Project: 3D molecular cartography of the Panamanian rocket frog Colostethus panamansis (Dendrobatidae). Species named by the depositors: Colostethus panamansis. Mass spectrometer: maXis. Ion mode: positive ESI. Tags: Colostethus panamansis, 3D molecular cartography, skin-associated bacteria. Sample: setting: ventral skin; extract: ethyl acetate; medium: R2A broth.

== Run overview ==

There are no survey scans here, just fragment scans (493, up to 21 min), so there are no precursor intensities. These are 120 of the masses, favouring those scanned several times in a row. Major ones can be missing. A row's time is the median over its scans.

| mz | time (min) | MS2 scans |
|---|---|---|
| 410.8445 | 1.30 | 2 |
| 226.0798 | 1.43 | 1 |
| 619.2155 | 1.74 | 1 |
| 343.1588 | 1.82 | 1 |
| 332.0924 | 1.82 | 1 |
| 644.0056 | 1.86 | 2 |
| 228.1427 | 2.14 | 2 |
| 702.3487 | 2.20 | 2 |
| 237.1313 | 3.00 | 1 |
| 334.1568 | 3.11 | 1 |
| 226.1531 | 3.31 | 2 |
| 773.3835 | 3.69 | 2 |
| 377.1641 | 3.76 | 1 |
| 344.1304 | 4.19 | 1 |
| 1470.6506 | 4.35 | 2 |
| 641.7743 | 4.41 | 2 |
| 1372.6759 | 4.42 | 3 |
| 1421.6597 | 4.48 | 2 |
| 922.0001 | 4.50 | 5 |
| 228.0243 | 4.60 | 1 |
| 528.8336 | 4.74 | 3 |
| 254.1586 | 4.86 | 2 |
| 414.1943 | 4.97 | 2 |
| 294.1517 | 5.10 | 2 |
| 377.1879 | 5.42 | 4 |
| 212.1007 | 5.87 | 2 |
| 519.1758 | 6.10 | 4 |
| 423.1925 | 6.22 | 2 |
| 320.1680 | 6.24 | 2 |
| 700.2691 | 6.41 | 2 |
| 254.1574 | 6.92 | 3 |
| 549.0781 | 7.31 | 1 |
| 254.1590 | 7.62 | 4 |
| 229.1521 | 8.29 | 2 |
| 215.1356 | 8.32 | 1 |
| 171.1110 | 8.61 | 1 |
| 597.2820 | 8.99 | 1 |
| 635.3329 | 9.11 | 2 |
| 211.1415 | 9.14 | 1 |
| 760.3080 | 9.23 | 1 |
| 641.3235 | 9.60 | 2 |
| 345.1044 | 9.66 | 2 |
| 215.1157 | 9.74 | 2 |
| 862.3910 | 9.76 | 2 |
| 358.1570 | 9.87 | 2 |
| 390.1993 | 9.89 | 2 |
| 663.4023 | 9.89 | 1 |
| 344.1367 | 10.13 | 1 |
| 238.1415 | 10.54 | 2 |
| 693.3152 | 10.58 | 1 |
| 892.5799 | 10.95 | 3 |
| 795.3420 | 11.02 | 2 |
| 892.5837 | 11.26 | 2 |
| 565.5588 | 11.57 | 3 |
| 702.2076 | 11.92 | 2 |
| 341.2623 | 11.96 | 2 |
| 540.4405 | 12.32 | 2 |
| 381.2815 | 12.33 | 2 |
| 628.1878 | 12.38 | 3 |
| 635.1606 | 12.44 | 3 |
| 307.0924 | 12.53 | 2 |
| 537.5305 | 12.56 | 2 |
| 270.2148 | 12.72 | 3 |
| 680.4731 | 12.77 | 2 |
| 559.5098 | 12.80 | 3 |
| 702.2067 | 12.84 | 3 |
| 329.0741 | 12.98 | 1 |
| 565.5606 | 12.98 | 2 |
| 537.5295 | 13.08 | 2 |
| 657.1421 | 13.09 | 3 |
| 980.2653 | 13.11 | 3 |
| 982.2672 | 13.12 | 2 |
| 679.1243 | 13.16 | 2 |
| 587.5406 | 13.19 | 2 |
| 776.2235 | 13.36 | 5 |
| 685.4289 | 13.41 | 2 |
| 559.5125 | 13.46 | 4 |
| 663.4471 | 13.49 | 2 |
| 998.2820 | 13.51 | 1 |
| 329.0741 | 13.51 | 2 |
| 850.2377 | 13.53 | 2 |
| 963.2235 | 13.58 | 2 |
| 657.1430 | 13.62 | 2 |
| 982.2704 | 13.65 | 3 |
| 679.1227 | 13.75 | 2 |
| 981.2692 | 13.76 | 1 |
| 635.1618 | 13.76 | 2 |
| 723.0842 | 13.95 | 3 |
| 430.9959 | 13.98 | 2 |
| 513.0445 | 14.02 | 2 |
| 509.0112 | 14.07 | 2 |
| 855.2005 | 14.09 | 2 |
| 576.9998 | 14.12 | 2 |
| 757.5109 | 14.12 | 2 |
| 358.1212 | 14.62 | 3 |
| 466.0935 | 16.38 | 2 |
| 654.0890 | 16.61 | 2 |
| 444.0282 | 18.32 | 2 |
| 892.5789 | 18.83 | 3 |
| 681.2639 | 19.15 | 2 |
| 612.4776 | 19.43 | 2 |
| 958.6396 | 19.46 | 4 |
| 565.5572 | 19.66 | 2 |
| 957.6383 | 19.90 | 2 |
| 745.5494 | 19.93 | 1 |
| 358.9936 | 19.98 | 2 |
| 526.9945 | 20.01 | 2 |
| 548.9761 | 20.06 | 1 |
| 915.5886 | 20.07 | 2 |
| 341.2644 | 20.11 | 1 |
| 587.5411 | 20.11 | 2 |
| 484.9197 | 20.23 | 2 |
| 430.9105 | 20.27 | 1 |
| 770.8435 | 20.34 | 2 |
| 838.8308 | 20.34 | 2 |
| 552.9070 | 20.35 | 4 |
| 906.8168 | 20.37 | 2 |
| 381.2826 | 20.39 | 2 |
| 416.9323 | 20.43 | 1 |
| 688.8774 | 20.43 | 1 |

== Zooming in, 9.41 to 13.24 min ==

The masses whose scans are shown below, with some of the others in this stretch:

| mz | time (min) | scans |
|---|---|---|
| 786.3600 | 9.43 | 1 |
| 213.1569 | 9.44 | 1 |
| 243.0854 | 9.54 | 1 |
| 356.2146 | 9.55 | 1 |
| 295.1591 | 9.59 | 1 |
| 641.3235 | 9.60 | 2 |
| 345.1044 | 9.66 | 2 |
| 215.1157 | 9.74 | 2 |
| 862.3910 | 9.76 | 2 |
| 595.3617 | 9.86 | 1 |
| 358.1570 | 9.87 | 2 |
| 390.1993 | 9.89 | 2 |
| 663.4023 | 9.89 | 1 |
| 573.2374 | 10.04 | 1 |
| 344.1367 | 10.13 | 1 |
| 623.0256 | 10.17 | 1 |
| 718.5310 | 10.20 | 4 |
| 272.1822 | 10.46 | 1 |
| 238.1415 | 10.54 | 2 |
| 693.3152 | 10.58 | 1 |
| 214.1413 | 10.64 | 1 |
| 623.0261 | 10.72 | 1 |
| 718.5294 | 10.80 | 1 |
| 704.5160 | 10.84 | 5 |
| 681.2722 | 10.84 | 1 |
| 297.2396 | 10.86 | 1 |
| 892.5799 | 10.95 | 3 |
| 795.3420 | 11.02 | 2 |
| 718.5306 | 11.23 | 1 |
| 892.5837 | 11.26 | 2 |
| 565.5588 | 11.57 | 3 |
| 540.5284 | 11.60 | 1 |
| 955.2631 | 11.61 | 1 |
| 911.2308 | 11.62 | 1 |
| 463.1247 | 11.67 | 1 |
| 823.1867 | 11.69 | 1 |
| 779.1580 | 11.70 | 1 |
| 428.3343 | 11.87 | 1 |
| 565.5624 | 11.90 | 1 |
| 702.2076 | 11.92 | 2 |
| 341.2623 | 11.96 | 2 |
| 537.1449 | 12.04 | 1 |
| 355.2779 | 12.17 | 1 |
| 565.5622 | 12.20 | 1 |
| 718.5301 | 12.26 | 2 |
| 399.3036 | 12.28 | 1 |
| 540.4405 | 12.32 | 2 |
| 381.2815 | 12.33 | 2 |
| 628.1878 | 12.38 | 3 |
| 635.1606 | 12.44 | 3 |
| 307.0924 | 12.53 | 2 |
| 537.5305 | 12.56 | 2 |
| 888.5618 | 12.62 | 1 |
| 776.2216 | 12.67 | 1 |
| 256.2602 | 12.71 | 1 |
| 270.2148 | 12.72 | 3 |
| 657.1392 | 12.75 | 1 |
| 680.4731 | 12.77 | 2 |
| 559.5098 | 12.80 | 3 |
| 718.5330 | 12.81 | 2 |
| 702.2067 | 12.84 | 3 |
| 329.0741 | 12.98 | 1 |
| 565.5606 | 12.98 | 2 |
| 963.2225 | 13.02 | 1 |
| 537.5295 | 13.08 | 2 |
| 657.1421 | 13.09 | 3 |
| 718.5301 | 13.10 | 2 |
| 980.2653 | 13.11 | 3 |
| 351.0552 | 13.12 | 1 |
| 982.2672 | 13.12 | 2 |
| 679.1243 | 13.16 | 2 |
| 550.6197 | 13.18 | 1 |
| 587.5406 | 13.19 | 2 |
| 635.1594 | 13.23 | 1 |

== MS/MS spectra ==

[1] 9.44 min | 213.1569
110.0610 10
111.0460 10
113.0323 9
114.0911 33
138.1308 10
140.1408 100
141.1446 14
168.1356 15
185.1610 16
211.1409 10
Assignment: Neutral losses: CO to 185.1610, CH3NO to 168.1356.

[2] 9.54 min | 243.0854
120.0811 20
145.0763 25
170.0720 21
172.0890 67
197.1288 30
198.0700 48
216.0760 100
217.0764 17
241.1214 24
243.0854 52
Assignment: [M+H]+ of C12H10N4O2; best candidate, uncertain: lumichrome, Cc1cc2nc3[nH]c(=O)[nH]c(=O)c3nc2cc1C. Confidence 0.56.
Annotated peaks: 243.0854 = C12H11N4O2+ precursor; 216.0760 = C11H10N3O2+; 172.0890 = C10H10N3+; 170.0720 = C10H8N3+; 145.0763 = C9H9N2+
Possible structures for C12H10N4O2 [M+H]+ (probability): 0.56 lumichrome, Cc1cc2nc3[nH]c(=O)[nH]c(=O)c3nc2cc1C; 0.44 none of these

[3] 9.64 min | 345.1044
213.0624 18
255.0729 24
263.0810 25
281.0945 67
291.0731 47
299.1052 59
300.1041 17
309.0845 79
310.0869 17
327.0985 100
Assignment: Neutral losses: 2 H2O to 309.0845, 3 H2O to 291.0731, C5H8O4 to 213.0624.

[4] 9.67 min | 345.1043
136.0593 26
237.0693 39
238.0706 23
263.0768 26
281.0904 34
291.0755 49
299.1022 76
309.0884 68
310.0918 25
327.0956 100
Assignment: Neutral losses: H2O to 327.0956, CH2O2 + H2O to 281.0904. Ranked ion formulas (unconfirmed): C17H17N2O6+ 0.39.

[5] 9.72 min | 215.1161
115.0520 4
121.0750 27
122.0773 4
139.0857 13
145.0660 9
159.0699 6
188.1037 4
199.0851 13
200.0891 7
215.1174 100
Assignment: Ion C13H15N2O+, likely [M+H]+ of C13H14N2O; structure open. Confidence 0.94.
Annotated peaks: 215.1174 = C13H15N2O+ precursor; 199.0851 = C12H11N2O+; 145.0660 = C10H9O+; 139.0857 = C7H11N2O+; 121.0750 = C7H9N2+

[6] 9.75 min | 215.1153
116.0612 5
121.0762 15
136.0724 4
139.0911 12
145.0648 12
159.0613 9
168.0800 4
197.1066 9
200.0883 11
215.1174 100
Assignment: Ion formula C13H15N2O+; adduct and structure open. A better scan would help confirm this.

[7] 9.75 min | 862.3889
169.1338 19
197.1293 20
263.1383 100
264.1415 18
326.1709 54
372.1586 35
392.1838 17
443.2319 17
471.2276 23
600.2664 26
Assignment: Ion C43H56N7O12+, likely [M+H]+ of C43H55N7O12; structure open. Confidence 0.79.
Annotated peaks: 263.1383 = C14H19N2O3+; 197.1293 = C10H17N2O2+; 169.1338 = C9H17N2O+

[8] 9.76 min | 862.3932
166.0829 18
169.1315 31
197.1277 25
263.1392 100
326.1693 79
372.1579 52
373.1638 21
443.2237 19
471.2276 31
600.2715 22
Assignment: Ion C43H56N7O12+, likely [M+H]+ of C43H55N7O12; structure open. Confidence 0.78.
Annotated peaks: 263.1392 = C14H19N2O3+; 197.1277 = C10H17N2O2+

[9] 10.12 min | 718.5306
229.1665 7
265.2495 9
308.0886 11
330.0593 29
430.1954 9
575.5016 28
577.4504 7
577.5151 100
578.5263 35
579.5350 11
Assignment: Tentatively the lipid PE 34:1 (C39H76NO8P, [M+H]+). Confidence 0.58.
Annotated peaks: 579.5350 = C37H71O4+; 578.5263 = C33H73NO4P+; 577.5151 = C37H69O4+; 265.2495 = C18H33O+

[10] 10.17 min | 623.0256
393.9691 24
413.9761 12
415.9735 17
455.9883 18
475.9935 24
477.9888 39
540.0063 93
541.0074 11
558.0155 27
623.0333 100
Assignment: Reads as inorganic or metal-containing ion. Confidence 0.80.

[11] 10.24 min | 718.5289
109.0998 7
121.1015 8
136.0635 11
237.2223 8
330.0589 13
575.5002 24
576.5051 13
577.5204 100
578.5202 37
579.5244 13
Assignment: Ranked ion formulas (unconfirmed): C42H72NO8+ 0.21.

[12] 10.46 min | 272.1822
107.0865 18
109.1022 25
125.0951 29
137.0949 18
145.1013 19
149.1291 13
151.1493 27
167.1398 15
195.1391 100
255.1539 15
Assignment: Neutral losses: NH3 to 255.1539. Fragments with one fitting formula: 151.1493 C11H19+, 109.1022 C8H13+, 107.0865 C8H11+.

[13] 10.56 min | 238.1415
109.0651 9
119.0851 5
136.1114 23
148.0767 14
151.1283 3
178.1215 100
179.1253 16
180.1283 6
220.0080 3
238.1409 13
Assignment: Ion C13H20NO3+, likely [M+H]+ of C13H19NO3; structure open. A better scan would help confirm this. Confidence 0.82.
Annotated peaks: 178.1215 = C11H16NO+; 148.0767 = C9H10NO+; 136.1114 = C9H14N+; 119.0851 = C9H11+; 109.0651 = C7H9O+

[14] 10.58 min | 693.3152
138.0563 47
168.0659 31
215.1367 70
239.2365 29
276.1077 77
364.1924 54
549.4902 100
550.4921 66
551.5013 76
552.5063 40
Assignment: Unknown.

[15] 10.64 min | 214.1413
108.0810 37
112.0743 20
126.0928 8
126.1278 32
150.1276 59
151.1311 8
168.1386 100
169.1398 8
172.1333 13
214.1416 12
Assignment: [M+H]+ of C11H19NO3; a weak lead is 4-methyl-2-[[(Z)-4-oxopent-2-en-2-yl]amino]pentanoic acid, CC(=O)C=C(C)NC(CC(C)C)C(=O)O or something close to it. Confidence 0.51. Likely class: Carboxylic acids and derivatives.
Annotated peaks: 214.1416 = C11H20NO3+ precursor; 172.1333 = C9H18NO2+; 168.1386 = C10H18NO+; 150.1276 = C10H16N+; 126.1278 = C8H16N+; 126.0928 = C7H12NO+; 112.0743 = C6H10NO+; 108.0810 = C7H10N+

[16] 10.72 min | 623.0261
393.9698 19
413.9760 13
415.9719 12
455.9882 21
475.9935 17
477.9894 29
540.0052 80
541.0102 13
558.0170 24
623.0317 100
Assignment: Reads as inorganic or metal-containing ion. Confidence 0.80.

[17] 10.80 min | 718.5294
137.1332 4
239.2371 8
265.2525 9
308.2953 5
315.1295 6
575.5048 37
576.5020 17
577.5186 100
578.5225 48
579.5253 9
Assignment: Ion formula C39H77NO8P+; adduct and structure open. Confidence 1.00.
Annotated peaks: 577.5186 = C37H69O4+; 576.5020 = C36H66NO4+; 575.5048 = C37H67O4+; 308.2953 = C20H38NO+; 265.2525 = C18H33O+; 239.2371 = C16H31O+; 137.1332 = C10H17+

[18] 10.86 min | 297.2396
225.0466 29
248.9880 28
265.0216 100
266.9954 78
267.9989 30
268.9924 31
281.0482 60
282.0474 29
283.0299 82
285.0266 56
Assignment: Unassigned.

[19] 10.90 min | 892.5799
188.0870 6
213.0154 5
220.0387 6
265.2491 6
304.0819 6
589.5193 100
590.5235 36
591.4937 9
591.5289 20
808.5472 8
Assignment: Tentative composition C46H87NO13P+. Confidence 0.69.
Annotated peaks: 808.5472 = C45H79NO9P+; 589.5193 = C38H69O4+; 213.0154 = C5H10O7P+

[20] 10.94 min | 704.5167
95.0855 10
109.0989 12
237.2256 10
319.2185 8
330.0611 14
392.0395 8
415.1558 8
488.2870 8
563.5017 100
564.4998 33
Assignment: Ion C38H75NO8P+, likely [M+H]+ of C38H74NO8P; structure open. Confidence 0.80. Likely class: Glycerophospholipids.
Annotated peaks: 564.4998 = C35H66NO4+; 563.5017 = C36H67O4+; 95.0855 = C7H11+

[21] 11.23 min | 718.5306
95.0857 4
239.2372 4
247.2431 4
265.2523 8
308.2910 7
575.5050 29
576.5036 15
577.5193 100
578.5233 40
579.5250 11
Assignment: Ion C39H77NO8P+, likely [M+H]+ of C39H76NO8P; structure open. Confidence 0.97. Likely class: Glycerophospholipids.
Annotated peaks: 577.5193 = C37H69O4+; 575.5050 = C37H67O4+; 265.2523 = C18H33O+; 239.2372 = C16H31O+

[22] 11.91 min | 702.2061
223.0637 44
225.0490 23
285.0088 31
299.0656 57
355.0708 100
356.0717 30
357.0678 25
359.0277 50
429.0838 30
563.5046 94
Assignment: Reads as siloxane background ion. A better scan would help confirm this. Confidence 0.74.

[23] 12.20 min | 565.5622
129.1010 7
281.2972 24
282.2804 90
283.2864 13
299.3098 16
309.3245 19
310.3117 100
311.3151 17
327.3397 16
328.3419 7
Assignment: Ion C36H73N2O2+, likely [M+H]+ of C36H72N2O2; structure open. Confidence 0.95.
Annotated peaks: 327.3397 = C20H43N2O+; 310.3117 = C20H40NO+; 309.3245 = C20H41N2+; 282.2804 = C18H36NO+; 281.2972 = C18H37N2+; 129.1010 = C6H13N2O+
Possible structures for C36H72N2O2 [M+H]+ (probability): 0.56 N-[2-(hexadecanoylamino)ethyl]octadecanamide, CCCCCCCCCCCCCCCCCC(=O)NCCNC(=O)CCCCCCCCCCCCCCC; 0.44 none of these

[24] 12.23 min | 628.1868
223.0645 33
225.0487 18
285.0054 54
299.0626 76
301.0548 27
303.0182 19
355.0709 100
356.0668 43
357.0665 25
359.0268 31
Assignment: Ion formula C27H34NO16+; adduct and structure open. Confidence 1.00.
Annotated peaks: 359.0268 = C13H11O12+; 357.0665 = C11H17O13+; 356.0668 = C7H18NO15+; 301.0548 = C12H13O9+; 299.0626 = C9H15O11+

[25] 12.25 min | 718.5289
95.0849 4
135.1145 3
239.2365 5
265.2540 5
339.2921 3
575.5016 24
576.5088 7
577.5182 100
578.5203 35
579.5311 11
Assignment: Ion formula C39H77NO8P+; adduct and structure open. Confidence 0.99.
Annotated peaks: 577.5182 = C37H69O4+; 576.5088 = C33H71NO4P+; 265.2540 = C18H33O+; 239.2365 = C16H31O+; 95.0849 = C7H11+

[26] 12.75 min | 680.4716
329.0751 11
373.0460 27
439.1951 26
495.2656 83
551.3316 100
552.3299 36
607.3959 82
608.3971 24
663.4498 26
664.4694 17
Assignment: Tentative composition C42H67NO4P+. Confidence 0.63.
Annotated peaks: 663.4498 = C42H64O4P+; 607.3959 = C38H56O4P+; 552.3299 = C33H47NO4P+; 551.3316 = C34H48O4P+; 495.2656 = C30H40O4P+

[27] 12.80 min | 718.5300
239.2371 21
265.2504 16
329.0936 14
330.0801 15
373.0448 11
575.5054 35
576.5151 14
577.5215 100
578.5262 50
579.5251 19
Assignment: Ion formula C39H77NO8P+; adduct and structure open. A better scan would help confirm this. Confidence 0.93.
Annotated peaks: 578.5262 = C33H73NO4P+; 577.5215 = C37H69O4+; 575.5054 = C37H67O4+; 265.2504 = C18H33O+; 239.2371 = C16H31O+

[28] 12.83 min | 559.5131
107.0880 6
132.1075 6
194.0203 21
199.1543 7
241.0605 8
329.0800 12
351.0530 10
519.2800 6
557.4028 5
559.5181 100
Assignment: Ion formula C34H68N2NaO2+; adduct and structure open. This ion alone may not settle the call.

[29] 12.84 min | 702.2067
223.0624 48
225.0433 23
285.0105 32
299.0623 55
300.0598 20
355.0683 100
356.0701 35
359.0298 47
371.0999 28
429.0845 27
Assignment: Reads as siloxane background ion. Confidence 0.95.

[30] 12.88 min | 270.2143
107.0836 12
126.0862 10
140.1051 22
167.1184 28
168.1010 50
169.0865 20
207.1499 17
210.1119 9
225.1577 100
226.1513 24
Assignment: Tentative composition C14H28N3O2+. A better scan would help confirm this. Confidence 0.72.
Annotated peaks: 225.1577 = C12H21N2O2+; 207.1499 = C12H19N2O+; 168.1010 = C9H14NO2+; 167.1184 = C9H15N2O+; 140.1051 = C8H14NO+; 107.0836 = C8H11+

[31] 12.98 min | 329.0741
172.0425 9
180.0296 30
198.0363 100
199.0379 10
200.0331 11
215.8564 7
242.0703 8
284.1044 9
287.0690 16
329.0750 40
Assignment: Neutral losses: C5H7NO3 to 200.0331. Ranked ion formulas (unconfirmed): C14H12F3N2O4+ 0.14.

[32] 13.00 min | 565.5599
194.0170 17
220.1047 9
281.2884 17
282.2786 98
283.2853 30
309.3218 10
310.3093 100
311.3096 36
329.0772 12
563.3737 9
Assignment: [M+H]+ of C36H72N2O2; a weak lead is N-[2-(hexadecanoylamino)ethyl]octadecanamide, CCCCCCCCCCCCCCCCCC(=O)NCCNC(=O)CCCCCCCCCCCCCCC or something close to it. A better scan would help confirm this. Confidence 0.66.
Annotated peaks: 310.3093 = C20H40NO+; 282.2786 = C18H36NO+

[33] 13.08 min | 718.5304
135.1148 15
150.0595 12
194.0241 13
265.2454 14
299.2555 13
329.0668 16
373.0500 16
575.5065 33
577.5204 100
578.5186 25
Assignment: Tentative composition C35H76NO13+. This spectrum alone may not be enough to confirm it.

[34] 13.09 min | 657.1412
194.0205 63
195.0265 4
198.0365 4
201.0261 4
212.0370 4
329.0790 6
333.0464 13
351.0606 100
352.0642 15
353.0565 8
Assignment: Ranked ion formulas (unconfirmed): C24H34O19P+ 0.08.

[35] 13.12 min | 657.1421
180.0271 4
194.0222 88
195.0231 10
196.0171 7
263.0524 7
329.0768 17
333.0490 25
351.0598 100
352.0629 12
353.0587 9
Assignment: Ranked ion formulas (unconfirmed): C29H30NaO16+ 0.16.

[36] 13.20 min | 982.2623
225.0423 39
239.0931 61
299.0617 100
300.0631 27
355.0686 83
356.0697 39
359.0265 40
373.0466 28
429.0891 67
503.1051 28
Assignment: Reads as siloxane background ion. Confidence 0.95.

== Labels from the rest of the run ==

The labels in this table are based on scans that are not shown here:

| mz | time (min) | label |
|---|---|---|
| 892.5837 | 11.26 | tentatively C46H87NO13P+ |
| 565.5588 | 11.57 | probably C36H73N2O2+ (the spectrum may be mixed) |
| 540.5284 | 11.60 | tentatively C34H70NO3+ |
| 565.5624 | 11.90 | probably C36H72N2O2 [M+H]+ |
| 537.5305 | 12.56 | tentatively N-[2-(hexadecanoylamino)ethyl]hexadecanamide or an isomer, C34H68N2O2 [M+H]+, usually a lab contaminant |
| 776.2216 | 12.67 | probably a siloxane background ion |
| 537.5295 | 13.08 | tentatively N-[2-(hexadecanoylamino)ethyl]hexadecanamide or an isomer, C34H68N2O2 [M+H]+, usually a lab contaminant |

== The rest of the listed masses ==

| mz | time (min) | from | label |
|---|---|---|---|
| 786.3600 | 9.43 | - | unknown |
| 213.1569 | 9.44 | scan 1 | unknown |
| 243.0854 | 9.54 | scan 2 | tentatively lumichrome, C12H10N4O2 [M+H]+ |
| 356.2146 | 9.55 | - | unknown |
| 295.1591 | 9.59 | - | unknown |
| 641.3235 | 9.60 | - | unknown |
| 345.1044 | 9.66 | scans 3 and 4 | unknown |
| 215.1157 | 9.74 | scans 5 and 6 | probably C13H14N2O [M+H]+ |
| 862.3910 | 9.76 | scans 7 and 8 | probably C43H55N7O12 [M+H]+ |
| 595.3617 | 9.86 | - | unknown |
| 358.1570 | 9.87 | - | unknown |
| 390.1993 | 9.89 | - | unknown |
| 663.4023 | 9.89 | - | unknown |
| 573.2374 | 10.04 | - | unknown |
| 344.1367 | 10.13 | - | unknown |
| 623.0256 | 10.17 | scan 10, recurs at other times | probably an inorganic or metal-containing ion (perhaps background, or a peak's tail) |
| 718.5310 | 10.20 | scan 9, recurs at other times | tentatively PE 34:1, C39H76NO8P [M+H]+ (perhaps background, or a peak's tail) |
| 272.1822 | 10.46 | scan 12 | unknown |
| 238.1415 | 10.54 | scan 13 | probably C13H19NO3 [M+H]+ |
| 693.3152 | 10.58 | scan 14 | unknown |
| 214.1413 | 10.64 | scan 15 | tentatively 4-methyl-2-[[(Z)-4-oxopent-2-en-2-yl]amino]pentanoic acid or an isomer, C11H19NO3 [M+H]+ |
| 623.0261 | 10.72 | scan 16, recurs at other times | probably an inorganic or metal-containing ion (perhaps background, or a peak's tail) |
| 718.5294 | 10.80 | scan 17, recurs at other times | C39H77NO8P+ (perhaps background, or a peak's tail) |
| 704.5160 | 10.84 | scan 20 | probably C38H74NO8P [M+H]+ |
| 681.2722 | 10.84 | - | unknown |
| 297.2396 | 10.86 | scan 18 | unknown |
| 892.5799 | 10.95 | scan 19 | tentatively C46H87NO13P+ |
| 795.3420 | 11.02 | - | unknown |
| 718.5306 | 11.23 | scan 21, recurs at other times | probably C39H76NO8P [M+H]+ (perhaps background, or a peak's tail) |
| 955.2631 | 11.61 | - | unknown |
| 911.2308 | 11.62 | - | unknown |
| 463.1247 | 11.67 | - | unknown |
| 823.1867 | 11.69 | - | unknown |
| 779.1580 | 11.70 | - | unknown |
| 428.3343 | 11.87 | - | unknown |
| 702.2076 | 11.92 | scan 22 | probably a siloxane background ion |
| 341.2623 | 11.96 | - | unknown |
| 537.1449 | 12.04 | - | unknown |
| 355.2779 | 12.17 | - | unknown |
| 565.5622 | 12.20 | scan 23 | probably C36H72N2O2 [M+H]+ |
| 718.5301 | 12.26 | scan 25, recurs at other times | C39H77NO8P+ (perhaps background, or a peak's tail) |
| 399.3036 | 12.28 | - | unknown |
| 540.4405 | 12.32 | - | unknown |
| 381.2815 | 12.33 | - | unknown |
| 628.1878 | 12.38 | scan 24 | C27H34NO16+ |
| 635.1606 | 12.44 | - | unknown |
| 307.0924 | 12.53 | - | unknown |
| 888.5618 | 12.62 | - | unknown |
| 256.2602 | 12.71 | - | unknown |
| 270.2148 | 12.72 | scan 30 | tentatively C14H28N3O2+ |
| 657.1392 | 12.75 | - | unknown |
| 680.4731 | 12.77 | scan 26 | tentatively C42H67NO4P+ |
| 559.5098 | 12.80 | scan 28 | probably C34H68N2NaO2+ |
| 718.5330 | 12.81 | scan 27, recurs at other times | probably C39H77NO8P+ (perhaps background, or a peak's tail) |
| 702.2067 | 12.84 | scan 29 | probably a siloxane background ion |
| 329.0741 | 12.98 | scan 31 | unknown |
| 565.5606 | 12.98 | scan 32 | tentatively N-[2-(hexadecanoylamino)ethyl]octadecanamide or an isomer, C36H72N2O2 [M+H]+, usually a lab contaminant |
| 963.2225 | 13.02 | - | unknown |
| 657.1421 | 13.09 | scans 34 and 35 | unknown |
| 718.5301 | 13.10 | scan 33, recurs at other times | tentatively C35H76NO13+ (perhaps background, or a peak's tail) |
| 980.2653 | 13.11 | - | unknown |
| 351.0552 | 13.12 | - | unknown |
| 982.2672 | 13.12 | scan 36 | probably a siloxane background ion |
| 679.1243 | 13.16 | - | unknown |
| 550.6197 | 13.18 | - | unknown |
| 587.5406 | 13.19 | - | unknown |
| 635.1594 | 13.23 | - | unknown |